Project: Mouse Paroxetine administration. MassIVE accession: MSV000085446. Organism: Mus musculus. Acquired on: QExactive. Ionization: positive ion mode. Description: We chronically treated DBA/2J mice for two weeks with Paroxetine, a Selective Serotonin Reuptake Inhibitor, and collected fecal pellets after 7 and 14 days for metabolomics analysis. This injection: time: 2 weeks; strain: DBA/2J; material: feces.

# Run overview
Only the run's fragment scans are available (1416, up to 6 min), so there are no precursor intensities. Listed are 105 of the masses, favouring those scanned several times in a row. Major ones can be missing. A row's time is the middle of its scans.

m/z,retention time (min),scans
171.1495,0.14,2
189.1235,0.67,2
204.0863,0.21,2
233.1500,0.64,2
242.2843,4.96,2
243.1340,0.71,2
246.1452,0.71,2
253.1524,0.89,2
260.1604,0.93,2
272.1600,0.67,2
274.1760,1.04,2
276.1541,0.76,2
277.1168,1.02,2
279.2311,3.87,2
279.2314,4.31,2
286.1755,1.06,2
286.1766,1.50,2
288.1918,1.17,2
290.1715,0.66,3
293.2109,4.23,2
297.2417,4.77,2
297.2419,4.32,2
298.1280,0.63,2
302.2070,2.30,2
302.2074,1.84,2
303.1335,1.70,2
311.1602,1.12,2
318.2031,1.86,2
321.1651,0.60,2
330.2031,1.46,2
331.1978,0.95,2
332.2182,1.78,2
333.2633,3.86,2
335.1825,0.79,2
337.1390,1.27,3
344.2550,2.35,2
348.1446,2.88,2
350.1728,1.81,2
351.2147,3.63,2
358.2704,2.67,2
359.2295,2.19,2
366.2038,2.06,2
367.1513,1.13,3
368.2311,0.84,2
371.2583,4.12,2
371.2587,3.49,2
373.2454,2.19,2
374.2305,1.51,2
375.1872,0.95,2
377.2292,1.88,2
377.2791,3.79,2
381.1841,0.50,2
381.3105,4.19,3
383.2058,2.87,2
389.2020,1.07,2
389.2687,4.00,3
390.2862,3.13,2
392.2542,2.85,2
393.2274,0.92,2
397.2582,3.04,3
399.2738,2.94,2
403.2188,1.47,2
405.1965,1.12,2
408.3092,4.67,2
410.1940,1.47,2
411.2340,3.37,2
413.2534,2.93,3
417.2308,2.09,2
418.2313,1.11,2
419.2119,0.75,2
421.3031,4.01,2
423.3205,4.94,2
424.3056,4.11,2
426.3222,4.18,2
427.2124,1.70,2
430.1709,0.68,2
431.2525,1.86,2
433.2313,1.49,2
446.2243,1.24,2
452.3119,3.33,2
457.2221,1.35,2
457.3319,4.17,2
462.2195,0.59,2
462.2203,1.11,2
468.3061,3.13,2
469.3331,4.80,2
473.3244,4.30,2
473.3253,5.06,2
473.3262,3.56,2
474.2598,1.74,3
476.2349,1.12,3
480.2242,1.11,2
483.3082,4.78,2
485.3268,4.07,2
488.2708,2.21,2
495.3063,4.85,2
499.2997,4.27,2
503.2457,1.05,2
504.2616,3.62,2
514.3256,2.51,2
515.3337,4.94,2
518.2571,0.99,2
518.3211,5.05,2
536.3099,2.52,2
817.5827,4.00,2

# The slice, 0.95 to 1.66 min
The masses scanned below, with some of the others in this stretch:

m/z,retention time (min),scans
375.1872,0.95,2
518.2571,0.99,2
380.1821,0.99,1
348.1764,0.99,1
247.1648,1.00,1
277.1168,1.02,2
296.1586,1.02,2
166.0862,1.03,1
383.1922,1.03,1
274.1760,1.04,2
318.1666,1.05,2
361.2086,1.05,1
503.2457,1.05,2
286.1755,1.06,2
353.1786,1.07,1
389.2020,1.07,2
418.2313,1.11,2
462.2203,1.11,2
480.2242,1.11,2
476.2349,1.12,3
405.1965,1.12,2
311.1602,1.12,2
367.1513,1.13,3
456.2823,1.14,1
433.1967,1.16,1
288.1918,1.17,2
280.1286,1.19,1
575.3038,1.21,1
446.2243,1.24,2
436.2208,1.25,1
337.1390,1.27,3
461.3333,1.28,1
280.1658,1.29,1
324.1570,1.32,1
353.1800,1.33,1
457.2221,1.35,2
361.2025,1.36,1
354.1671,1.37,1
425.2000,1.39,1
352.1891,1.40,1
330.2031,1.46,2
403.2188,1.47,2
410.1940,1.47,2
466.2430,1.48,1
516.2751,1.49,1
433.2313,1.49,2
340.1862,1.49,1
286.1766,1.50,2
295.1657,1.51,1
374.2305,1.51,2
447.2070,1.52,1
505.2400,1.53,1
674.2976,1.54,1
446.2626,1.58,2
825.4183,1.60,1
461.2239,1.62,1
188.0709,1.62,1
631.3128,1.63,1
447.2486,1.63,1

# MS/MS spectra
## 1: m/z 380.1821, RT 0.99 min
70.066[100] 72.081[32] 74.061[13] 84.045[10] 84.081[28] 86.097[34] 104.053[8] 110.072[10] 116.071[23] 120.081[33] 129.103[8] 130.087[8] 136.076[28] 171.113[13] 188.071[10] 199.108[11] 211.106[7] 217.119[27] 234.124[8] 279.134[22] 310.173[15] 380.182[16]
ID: Ion C18H26N3O6+, likely [M+H]+ of C18H25N3O6; structure open. (p = 0.92).
Peak formulas, by exact mass:
  380.182 = C18H26N3O6+ precursor
  279.134 = C14H19N2O4+ (loss of C4H7NO2)
  234.124 = C12H16N3O2+ (loss of C6H10O4)
  217.119 = C9H17N2O4+ (loss of C9H9NO2)
  199.108 = C9H15N2O3+ (loss of C9H11NO3)
  188.071 = C11H10NO2+ (loss of C7H16N2O4)
  171.113 = C8H15N2O2+
  136.076 = C8H10NO+
  130.087 = C6H12NO2+
  129.103 = C6H13N2O+
  116.071 = C5H10NO2+
  110.072 = C5H8N3+
  86.097 = C5H12N+
  84.081 = C5H10N+
  84.045 = C4H6NO+
  74.061 = C3H8NO+
  72.081 = C4H10N+
  70.066 = C4H8N+

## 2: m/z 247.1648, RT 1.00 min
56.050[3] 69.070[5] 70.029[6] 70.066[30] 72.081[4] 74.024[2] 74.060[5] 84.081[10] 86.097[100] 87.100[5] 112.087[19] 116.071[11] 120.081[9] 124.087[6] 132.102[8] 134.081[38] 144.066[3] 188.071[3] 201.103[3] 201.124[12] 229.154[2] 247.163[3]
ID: Ion C11H23N2O4+, likely [M+H]+ of C11H22N2O4; structure open. (p = 0.97). Likely class: Carboxylic acids and derivatives.
Peak formulas, by exact mass:
  247.163 = C11H23N2O4+ precursor
  201.124 = C9H17N2O3+ (loss of C2H6O)
  134.081 = C5H12NO3+ (loss of C6H11NO)
  132.102 = C6H14NO2+ (loss of C5H9NO2)
  116.071 = C5H10NO2+ (loss of C6H13NO2)
  86.097 = C5H12N+ (loss of C6H11NO4)
  84.081 = C5H10N+ (loss of C6H13NO4)
  74.060 = C3H8NO+ (loss of C8H15NO3)
  72.081 = C4H10N+ (loss of C7H13NO4)
  70.066 = C4H8N+ (loss of C7H15NO4)
  70.029 = C3H4NO+ (loss of C8H19NO3)
  69.070 = C5H9+ (loss of C6H14N2O4)

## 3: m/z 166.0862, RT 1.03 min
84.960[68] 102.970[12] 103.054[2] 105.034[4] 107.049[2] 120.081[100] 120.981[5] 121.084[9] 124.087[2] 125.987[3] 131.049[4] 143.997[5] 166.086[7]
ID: The ion is C9H12NO2+. Possibly formed in the source. (p = 1.00)

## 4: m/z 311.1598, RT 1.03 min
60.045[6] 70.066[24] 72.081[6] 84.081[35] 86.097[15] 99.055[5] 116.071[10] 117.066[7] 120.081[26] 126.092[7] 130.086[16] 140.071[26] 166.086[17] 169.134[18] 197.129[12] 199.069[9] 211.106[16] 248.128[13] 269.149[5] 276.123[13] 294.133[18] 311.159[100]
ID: Best ion formula, uncertain: C15H23N2O5+. (p = 0.74).
Peak formulas, by exact mass:
  311.159 = C15H23N2O5+ precursor
  294.133 = C15H20NO5+ (loss of NH3)
  276.123 = C15H18NO4+ (loss of H2O + NH3)
  269.149 = C13H21N2O4+ (loss of C2H2O)
  248.128 = C14H18NO3+ (loss of CH5NO2)
  197.129 = C10H17N2O2+ (loss of C5H6O3)
  169.134 = C9H17N2O+ (loss of C6H6O4)
  166.086 = C9H12NO2+ (loss of C6H11NO3)
  140.071 = C7H10NO2+ (loss of C8H13NO3)
  130.086 = C6H12NO2+ (loss of C9H11NO3)
  126.092 = C7H12NO+ (loss of C8H11NO4)
  117.066 = C4H9N2O2+ (loss of C11H14O3)
  116.071 = C5H10NO2+ (loss of C10H13NO3)
  99.055 = C4H7N2O+
  86.097 = C5H12N+
  84.081 = C5H10N+
  72.081 = C4H10N+
  70.066 = C4H8N+
  60.045 = C2H6NO+

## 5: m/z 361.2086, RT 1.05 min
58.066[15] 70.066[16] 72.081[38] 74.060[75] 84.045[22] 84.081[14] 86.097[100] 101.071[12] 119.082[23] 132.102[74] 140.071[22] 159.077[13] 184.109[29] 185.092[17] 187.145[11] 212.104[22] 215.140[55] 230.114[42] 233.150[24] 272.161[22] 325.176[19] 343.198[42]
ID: Ion C15H29N4O6+, likely [M+H]+ of C15H28N4O6; structure open. (p = 0.99).
Peak formulas, by exact mass:
  343.198 = C15H27N4O5+ (loss of H2O)
  272.161 = C12H22N3O4+ (loss of C3H7NO2)
  233.150 = C10H21N2O4+ (loss of C5H8N2O2)
  230.114 = C9H16N3O4+ (loss of C6H13NO2)
  215.140 = C10H19N2O3+ (loss of C5H10N2O3)
  212.104 = C9H14N3O3+ (loss of C6H15NO3)
  187.145 = C9H19N2O2+ (loss of C6H10N2O4)
  185.092 = C8H13N2O3+ (loss of C7H16N2O3)
  184.109 = C8H14N3O2+ (loss of C7H15NO4)
  159.077 = C6H11N2O3+
  140.071 = C7H10NO2+
  132.102 = C6H14NO2+
  119.082 = C4H11N2O2+
  101.071 = C4H9N2O+
  86.097 = C5H12N+
  84.081 = C5H10N+
  84.045 = C4H6NO+
  74.060 = C3H8NO+
  72.081 = C4H10N+
  70.066 = C4H8N+
  58.066 = C3H8N+

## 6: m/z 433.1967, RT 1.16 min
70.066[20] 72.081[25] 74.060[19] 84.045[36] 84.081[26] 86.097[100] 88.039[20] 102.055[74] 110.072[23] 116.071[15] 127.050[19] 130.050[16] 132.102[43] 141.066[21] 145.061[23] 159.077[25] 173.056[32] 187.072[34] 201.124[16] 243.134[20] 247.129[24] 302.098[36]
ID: Ion C17H29N4O9+, likely [M+H]+ of C17H28N4O9; structure open. (p = 0.98). Likely class: Polypeptides.
Peak formulas, by exact mass:
  302.098 = C11H16N3O7+ (loss of C6H13NO2)
  247.129 = C10H19N2O5+ (loss of C7H10N2O4)
  243.134 = C11H19N2O4+ (loss of C6H10N2O5)
  201.124 = C9H17N2O3+
  187.072 = C7H11N2O4+
  173.056 = C6H9N2O4+
  159.077 = C6H11N2O3+
  145.061 = C5H9N2O3+
  141.066 = C6H9N2O2+
  132.102 = C6H14NO2+
  130.050 = C5H8NO3+
  127.050 = C5H7N2O2+
  116.071 = C5H10NO2+
  110.072 = C5H8N3+
  102.055 = C4H8NO2+
  88.039 = C3H6NO2+
  86.097 = C5H12N+
  84.081 = C5H10N+
  84.045 = C4H6NO+
  74.060 = C3H8NO+
  72.081 = C4H10N+
  70.066 = C4H8N+

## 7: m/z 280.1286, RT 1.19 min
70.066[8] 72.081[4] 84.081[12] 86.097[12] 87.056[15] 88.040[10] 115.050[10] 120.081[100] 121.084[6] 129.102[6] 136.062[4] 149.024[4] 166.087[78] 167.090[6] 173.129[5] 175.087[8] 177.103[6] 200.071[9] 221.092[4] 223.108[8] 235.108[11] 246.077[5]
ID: The ion is C13H18N3O4+. (p = 1.00). Likely class: Carboxylic acids and derivatives.
Peak formulas, by exact mass:
  235.108 = C12H15N2O3+ (loss of CH3NO)
  223.108 = C11H15N2O3+ (loss of C2H3NO)
  221.092 = C11H13N2O3+ (loss of C2H5NO)
  200.071 = C12H10NO2+
  177.103 = C10H13N2O+ (loss of C3H5NO3)
  175.087 = C10H11N2O+ (loss of C3H7NO3)
  166.087 = C9H12NO2+ (loss of C4H6N2O2)
  129.102 = C6H13N2O+ (loss of C7H5NO3)
  115.050 = C4H7N2O2+ (loss of C9H11NO2)
  88.040 = C3H6NO2+ (loss of C10H12N2O2)
  87.056 = C3H7N2O+ (loss of C10H11NO3)
  86.097 = C5H12N+ (loss of C8H6N2O4)
  84.081 = C5H10N+ (loss of C8H8N2O4)
  72.081 = C4H10N+
  70.066 = C4H8N+

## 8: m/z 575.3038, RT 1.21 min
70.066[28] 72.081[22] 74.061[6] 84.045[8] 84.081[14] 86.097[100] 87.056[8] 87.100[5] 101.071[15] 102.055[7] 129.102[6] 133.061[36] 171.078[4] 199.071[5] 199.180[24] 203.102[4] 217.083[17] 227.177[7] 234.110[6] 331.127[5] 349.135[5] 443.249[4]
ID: Ion C24H43N6O10+, likely [M+H]+ of C24H42N6O10; structure open. (p = 0.98).
Peak formulas, by exact mass:
  349.135 = C12H21N4O8+
  234.110 = C8H16N3O5+
  227.177 = C12H23N2O2+
  203.102 = C8H15N2O4+
  199.180 = C11H23N2O+
  199.071 = C8H11N2O4+
  171.078 = C7H11N2O3+
  133.061 = C4H9N2O3+
  129.102 = C6H13N2O+
  102.055 = C4H8NO2+
  101.071 = C4H9N2O+
  87.056 = C3H7N2O+
  86.097 = C5H12N+
  84.081 = C5H10N+
  84.045 = C4H6NO+
  74.061 = C3H8NO+
  72.081 = C4H10N+
  70.066 = C4H8N+

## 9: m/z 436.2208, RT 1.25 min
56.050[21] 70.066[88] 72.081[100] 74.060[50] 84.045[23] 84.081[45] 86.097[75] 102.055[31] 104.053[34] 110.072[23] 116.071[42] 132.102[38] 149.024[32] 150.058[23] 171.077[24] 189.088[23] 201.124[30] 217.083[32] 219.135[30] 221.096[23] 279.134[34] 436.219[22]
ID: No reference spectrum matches. No formula scored well. Low-mass fragments fit 116.071 C5H10NO2+, 102.055 C4H8NO2+, 86.097 C5H12N+, 84.081 C5H10N+, 84.045 C4H6NO+, 74.060 C3H8NO+, 72.081 C4H10N+, 70.066 C4H8N+, 56.050 C3H6N+. Possible markers: 86.097 (leucine or isoleucine immonium), 84.081 (lysine or pipecolate immonium), 84.045 (glutamate or glutamine fragment).

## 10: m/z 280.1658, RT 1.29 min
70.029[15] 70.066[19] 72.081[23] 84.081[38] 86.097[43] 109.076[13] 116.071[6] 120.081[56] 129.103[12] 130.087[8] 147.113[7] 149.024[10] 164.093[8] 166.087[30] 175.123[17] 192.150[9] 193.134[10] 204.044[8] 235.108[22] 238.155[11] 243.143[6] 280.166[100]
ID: The ion is C14H22N3O3+. (p = 0.98). Likely class: Carboxylic acids and derivatives.
Peak formulas, by exact mass:
  280.166 = C14H22N3O3+ precursor
  238.155 = C12H20N3O2+ (loss of C2H2O)
  235.108 = C12H15N2O3+ (loss of C2H7N)
  193.134 = C11H17N2O+ (loss of C3H5NO2)
  192.150 = C11H18N3+ (loss of C3H4O3)
  175.123 = C11H15N2+ (loss of C3H7NO3)
  166.087 = C9H12NO2+ (loss of C5H10N2O)
  149.024 = C8H5O3+ (loss of C6H17N3)
  147.113 = C6H15N2O2+ (loss of C8H7NO)
  130.087 = C6H12NO2+ (loss of C8H10N2O)
  129.103 = C6H13N2O+ (loss of C8H9NO2)
  116.071 = C5H10NO2+ (loss of C9H12N2O)
  109.076 = C6H9N2+ (loss of C8H13NO3)
  86.097 = C5H12N+ (loss of C9H10N2O3)
  84.081 = C5H10N+ (loss of C9H12N2O3)
  72.081 = C4H10N+
  70.066 = C4H8N+
  70.029 = C3H4NO+

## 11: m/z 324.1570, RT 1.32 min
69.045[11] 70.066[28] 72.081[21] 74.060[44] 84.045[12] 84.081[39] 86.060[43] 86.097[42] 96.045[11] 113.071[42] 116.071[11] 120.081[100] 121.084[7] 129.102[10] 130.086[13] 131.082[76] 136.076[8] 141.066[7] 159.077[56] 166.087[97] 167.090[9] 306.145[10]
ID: The ion is C15H22N3O5+. (p = 1.00). Likely class: Carboxylic acids and derivatives. Possibly formed in the source.
Peak formulas, by exact mass:
  306.145 = C15H20N3O4+ (loss of H2O)
  166.087 = C9H12NO2+ (loss of C6H10N2O3)
  159.077 = C6H11N2O3+ (loss of C9H11NO2)
  141.066 = C6H9N2O2+ (loss of C9H13NO3)
  136.076 = C8H10NO+ (loss of C7H12N2O4)
  131.082 = C5H11N2O2+ (loss of C10H11NO3)
  130.086 = C6H12NO2+ (loss of C9H10N2O3)
  129.102 = C6H13N2O+ (loss of C9H9NO4)
  116.071 = C5H10NO2+
  113.071 = C5H9N2O+
  96.045 = C5H6NO+
  86.097 = C5H12N+
  86.060 = C4H8NO+
  84.081 = C5H10N+
  84.045 = C4H6NO+
  74.060 = C3H8NO+
  72.081 = C4H10N+
  70.066 = C4H8N+
  69.045 = C3H5N2+

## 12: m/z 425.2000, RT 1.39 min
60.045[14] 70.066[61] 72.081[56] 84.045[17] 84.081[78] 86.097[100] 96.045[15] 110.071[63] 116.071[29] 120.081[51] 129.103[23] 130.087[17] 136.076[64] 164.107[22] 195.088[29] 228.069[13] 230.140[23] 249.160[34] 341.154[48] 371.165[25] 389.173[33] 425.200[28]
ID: Ion C17H30N4NaO7+, likely [M+Na]+ of C17H30N4O7; structure open. (p = 0.91). Likely class: Polypeptides. Another ion of the same compound would help confirm this.
Peak formulas, by exact mass:
  425.200 = C17H30N4NaO7+ precursor
  249.160 = C14H21N2O2+ (loss of C3H9N2NaO5)
  230.140 = C11H20NO4+ (loss of C6H10N3NaO3)
  164.107 = C10H14NO+
  136.076 = C8H10NO+
  130.087 = C6H12NO2+
  129.103 = C6H13N2O+
  116.071 = C5H10NO2+
  110.071 = C5H8N3+
  96.045 = C5H6NO+
  86.097 = C5H12N+
  84.081 = C5H10N+
  84.045 = C4H6NO+
  72.081 = C4H10N+
  70.066 = C4H8N+
  60.045 = C2H6NO+

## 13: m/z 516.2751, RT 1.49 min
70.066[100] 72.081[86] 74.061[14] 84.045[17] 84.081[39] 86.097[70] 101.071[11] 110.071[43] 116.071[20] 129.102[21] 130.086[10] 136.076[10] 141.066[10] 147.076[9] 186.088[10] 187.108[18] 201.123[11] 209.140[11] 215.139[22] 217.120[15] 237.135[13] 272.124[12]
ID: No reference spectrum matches. No formula scored well. Low-mass fragments fit 147.076 C5H11N2O3+, 116.071 C5H10NO2+, 101.071 C4H9N2O+, 86.097 C5H12N+, 84.081 C5H10N+, 84.045 C4H6NO+, 74.061 C3H8NO+, 72.081 C4H10N+, 70.066 C4H8N+. Possible markers: 86.097 (leucine or isoleucine immonium), 84.081 (lysine or pipecolate immonium), 84.045 (glutamate or glutamine fragment).

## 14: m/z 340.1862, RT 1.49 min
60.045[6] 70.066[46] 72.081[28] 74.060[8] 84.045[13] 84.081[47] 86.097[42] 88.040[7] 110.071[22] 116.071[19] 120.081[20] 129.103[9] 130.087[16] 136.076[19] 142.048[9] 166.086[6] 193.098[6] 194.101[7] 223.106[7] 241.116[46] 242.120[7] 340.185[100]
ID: Ion C14H27N3NaO5+, likely [M+Na]+ of C14H27N3O5; structure open. (p = 0.91).
Peak formulas, by exact mass:
  340.185 = C14H27N3NaO5+ precursor
  241.116 = C9H18N2NaO4+ (loss of C5H9NO)
  223.106 = C9H16N2NaO3+ (loss of C5H11NO2)
  166.086 = C9H12NO2+
  142.048 = C4H9NNaO3+ (loss of C10H18N2O2)
  136.076 = C8H10NO+
  130.087 = C6H12NO2+
  129.103 = C6H13N2O+
  116.071 = C5H10NO2+
  110.071 = C5H8N3+
  88.040 = C3H6NO2+
  86.097 = C5H12N+
  84.081 = C5H10N+
  84.045 = C4H6NO+
  74.060 = C3H8NO+
  72.081 = C4H10N+
  70.066 = C4H8N+
  60.045 = C2H6NO+

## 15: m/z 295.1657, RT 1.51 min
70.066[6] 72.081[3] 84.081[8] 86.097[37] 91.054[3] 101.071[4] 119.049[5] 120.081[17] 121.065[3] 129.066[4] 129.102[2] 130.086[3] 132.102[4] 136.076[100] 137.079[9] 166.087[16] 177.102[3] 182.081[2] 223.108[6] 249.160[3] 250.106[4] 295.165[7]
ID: [M+H]+ of H-Tyr-Leu-OH (C15H22N2O4); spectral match. CC(C)CC(NC(=O)C(N)Cc1ccc(O)cc1)C(=O)O Stereochemistry is not determined. Class: Organic acids and derivatives > Carboxylic acids and derivatives.
Peak formulas, by exact mass:
  295.165 = C15H23N2O4+ precursor
  249.160 = C14H21N2O2+ (loss of CH2O2)
  177.102 = C10H13N2O+ (loss of C5H10O3)
  166.087 = C9H12NO2+ (loss of C6H11NO2)
  136.076 = C8H10NO+ (loss of C7H13NO3)
  132.102 = C6H14NO2+ (loss of C9H9NO2)
  130.086 = C6H12NO2+ (loss of C9H11NO2)
  129.102 = C6H13N2O+ (loss of C9H10O3)
  121.065 = C8H9O+ (loss of C7H14N2O3)
  119.049 = C8H7O+ (loss of C7H16N2O3)
  91.054 = C7H7+
  86.097 = C5H12N+
  84.081 = C5H10N+
  72.081 = C4H10N+
  70.066 = C4H8N+

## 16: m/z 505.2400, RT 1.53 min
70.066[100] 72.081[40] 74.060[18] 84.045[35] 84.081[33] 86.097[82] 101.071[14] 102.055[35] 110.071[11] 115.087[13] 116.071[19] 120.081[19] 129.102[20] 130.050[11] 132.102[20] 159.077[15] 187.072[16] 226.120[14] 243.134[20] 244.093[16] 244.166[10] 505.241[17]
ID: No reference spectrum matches. Tentative formulas, best first: C22H37N2O11+ 0.11. Low-mass fragments fit 130.050 C5H8NO3+, 116.071 C5H10NO2+, 115.087 C5H11N2O+, 102.055 C4H8NO2+, 101.071 C4H9N2O+, 86.097 C5H12N+, 84.081 C5H10N+, 84.045 C4H6NO+, 74.060 C3H8NO+, 72.081 C4H10N+, 70.066 C4H8N+. Possible markers: 86.097 (leucine or isoleucine immonium), 84.081 (lysine or pipecolate immonium), 84.045 (glutamate or glutamine fragment).

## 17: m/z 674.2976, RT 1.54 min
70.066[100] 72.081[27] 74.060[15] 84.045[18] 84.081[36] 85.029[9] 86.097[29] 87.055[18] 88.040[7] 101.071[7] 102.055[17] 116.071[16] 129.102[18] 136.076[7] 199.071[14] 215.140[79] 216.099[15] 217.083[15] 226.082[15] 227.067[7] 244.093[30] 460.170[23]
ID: Ion C27H44N7O13+, likely [M+H]+ of C27H43N7O13; structure open. (p = 0.96).
Peak formulas, by exact mass:
  460.170 = C17H26N5O10+
  226.082 = C9H12N3O4+
  215.140 = C10H19N2O3+
  199.071 = C8H11N2O4+
  136.076 = C8H10NO+
  129.102 = C6H13N2O+
  116.071 = C5H10NO2+
  102.055 = C4H8NO2+
  101.071 = C4H9N2O+
  88.040 = C3H6NO2+
  87.055 = C3H7N2O+
  86.097 = C5H12N+
  85.029 = C4H5O2+
  84.081 = C5H10N+
  84.045 = C4H6NO+
  74.060 = C3H8NO+
  72.081 = C4H10N+
  70.066 = C4H8N+

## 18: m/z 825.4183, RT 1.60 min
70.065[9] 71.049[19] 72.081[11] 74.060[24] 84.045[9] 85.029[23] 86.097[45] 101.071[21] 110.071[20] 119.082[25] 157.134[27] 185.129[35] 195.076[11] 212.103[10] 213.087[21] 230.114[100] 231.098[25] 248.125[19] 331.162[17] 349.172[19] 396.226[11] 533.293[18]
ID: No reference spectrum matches. No formula scored well. Low-mass fragments fit 101.071 C4H9N2O+, 86.097 C5H12N+, 85.029 C4H5O2+, 84.045 C4H6NO+, 74.060 C3H8NO+, 72.081 C4H10N+, 70.065 C4H8N+. Possible markers: 86.097 (leucine or isoleucine immonium).

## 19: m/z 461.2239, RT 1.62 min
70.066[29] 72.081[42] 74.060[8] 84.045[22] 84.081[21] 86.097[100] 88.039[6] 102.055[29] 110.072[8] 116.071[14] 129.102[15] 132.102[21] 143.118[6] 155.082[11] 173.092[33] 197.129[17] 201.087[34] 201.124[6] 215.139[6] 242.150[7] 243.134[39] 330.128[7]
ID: Ion C19H33N4O9+, likely [M+H]+ of C19H32N4O9; structure open. (p = 0.95). Likely class: Polypeptides.
Peak formulas, by exact mass:
  330.128 = C13H20N3O7+ (loss of C6H13NO2)
  243.134 = C11H19N2O4+
  242.150 = C11H20N3O3+
  215.139 = C10H19N2O3+
  201.124 = C9H17N2O3+
  201.087 = C8H13N2O4+
  197.129 = C10H17N2O2+
  173.092 = C7H13N2O3+
  155.082 = C7H11N2O2+
  143.118 = C7H15N2O+
  132.102 = C6H14NO2+
  129.102 = C6H13N2O+
  116.071 = C5H10NO2+
  110.072 = C5H8N3+
  102.055 = C4H8NO2+
  88.039 = C3H6NO2+
  86.097 = C5H12N+
  84.081 = C5H10N+
  84.045 = C4H6NO+
  74.060 = C3H8NO+
  72.081 = C4H10N+
  70.066 = C4H8N+

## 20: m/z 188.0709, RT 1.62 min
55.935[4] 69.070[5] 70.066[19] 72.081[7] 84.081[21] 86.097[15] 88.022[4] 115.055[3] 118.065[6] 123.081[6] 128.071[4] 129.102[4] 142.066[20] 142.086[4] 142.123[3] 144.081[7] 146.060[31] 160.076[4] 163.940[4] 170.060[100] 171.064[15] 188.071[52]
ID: The ion is C11H10NO2+. (p = 1.00).
Peak formulas, by exact mass:
  188.071 = C11H10NO2+ precursor
  170.060 = C11H8NO+ (loss of H2O)
  146.060 = C9H8NO+ (loss of C2H2O)
  144.081 = C10H10N+ (loss of CO2)
  142.066 = C10H8N+ (loss of CH2O2)
  118.065 = C8H8N+ (loss of C3H2O2)

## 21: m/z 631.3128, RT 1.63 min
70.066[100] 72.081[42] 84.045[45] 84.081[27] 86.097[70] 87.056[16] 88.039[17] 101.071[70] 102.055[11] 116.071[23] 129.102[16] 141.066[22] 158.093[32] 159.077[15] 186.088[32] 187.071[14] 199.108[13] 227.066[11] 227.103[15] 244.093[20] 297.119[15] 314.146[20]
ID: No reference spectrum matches. No formula scored well. Low-mass fragments fit 141.066 C6H9N2O2+, 116.071 C5H10NO2+, 102.055 C4H8NO2+, 101.071 C4H9N2O+, 88.039 C3H6NO2+, 87.056 C3H7N2O+, 86.097 C5H12N+, 84.081 C5H10N+, 84.045 C4H6NO+, 72.081 C4H10N+, 70.066 C4H8N+. Possible markers: 86.097 (leucine or isoleucine immonium), 84.081 (lysine or pipecolate immonium), 84.045 (glutamate or glutamine fragment).

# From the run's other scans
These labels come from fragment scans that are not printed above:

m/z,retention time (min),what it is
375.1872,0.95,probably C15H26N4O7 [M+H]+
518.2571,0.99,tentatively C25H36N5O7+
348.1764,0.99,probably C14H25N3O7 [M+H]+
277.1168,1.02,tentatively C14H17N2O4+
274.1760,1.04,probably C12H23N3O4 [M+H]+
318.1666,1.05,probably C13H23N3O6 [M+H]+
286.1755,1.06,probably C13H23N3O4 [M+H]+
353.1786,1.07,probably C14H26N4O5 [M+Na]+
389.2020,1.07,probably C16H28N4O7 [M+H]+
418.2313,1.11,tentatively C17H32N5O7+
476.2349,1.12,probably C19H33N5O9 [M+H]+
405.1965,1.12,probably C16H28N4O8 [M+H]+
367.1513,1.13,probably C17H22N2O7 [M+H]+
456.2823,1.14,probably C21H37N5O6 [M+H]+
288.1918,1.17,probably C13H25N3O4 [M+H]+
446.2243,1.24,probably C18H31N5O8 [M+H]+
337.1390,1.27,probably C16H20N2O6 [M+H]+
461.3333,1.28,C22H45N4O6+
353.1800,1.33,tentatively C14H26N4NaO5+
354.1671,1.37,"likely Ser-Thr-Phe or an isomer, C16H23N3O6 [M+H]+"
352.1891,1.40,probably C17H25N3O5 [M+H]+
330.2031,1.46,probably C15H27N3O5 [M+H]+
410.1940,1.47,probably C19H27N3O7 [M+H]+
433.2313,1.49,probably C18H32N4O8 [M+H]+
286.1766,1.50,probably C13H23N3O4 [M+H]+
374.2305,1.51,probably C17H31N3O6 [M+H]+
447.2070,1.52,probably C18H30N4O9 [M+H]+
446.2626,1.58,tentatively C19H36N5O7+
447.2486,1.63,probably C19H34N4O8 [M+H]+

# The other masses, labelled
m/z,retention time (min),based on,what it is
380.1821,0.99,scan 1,probably C18H25N3O6 [M+H]+
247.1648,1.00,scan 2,probably C11H22N2O4 [M+H]+
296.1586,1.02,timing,probably [M+Na]+ of the molecule that gives 274.1760 (C12H23N3O4)
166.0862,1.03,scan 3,C9H12NO2+
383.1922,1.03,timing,probably [M+Na]+ of the molecule that gives 361.2086 (C15H28N4O6)
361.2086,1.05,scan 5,probably C15H28N4O6 [M+H]+
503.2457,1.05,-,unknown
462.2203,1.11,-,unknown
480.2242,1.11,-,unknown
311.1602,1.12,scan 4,tentatively C15H23N2O5+
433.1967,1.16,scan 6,probably C17H28N4O9 [M+H]+
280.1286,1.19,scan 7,C13H18N3O4+
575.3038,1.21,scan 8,probably C24H42N6O10 [M+H]+
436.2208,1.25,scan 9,unknown
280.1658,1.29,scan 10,C14H22N3O3+
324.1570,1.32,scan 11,C15H22N3O5+
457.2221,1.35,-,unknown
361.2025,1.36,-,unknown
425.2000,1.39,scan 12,probably C17H30N4O7 [M+Na]+
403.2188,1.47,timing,probably [M+H]+ of the molecule that gives 425.2000 (C17H30N4O7)
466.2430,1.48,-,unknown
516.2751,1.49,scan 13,unknown
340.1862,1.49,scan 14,probably C14H27N3O5 [M+Na]+
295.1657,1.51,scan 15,"putatively H-Tyr-Leu-OH or an isomer, C15H22N2O4 [M+H]+"
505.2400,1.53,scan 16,unknown
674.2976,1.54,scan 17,probably C27H43N7O13 [M+H]+
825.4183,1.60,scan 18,unknown
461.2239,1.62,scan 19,probably C19H32N4O9 [M+H]+
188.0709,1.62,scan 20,C11H10NO2+
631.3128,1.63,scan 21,unknown

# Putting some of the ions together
- At 1.04 min, 2 masses probably come from one molecule, C12H23N3O4: 274.1760 [M+H]+ and 296.1586 [M+Na]+.
- At 1.05 min, 2 masses probably come from one molecule, C15H28N4O6: 361.2086 [M+H]+ and 383.1922 [M+Na]+.
- At 1.39 min, 2 masses probably come from one molecule, C17H30N4O7: 425.2000 [M+Na]+ and 403.2188 [M+H]+.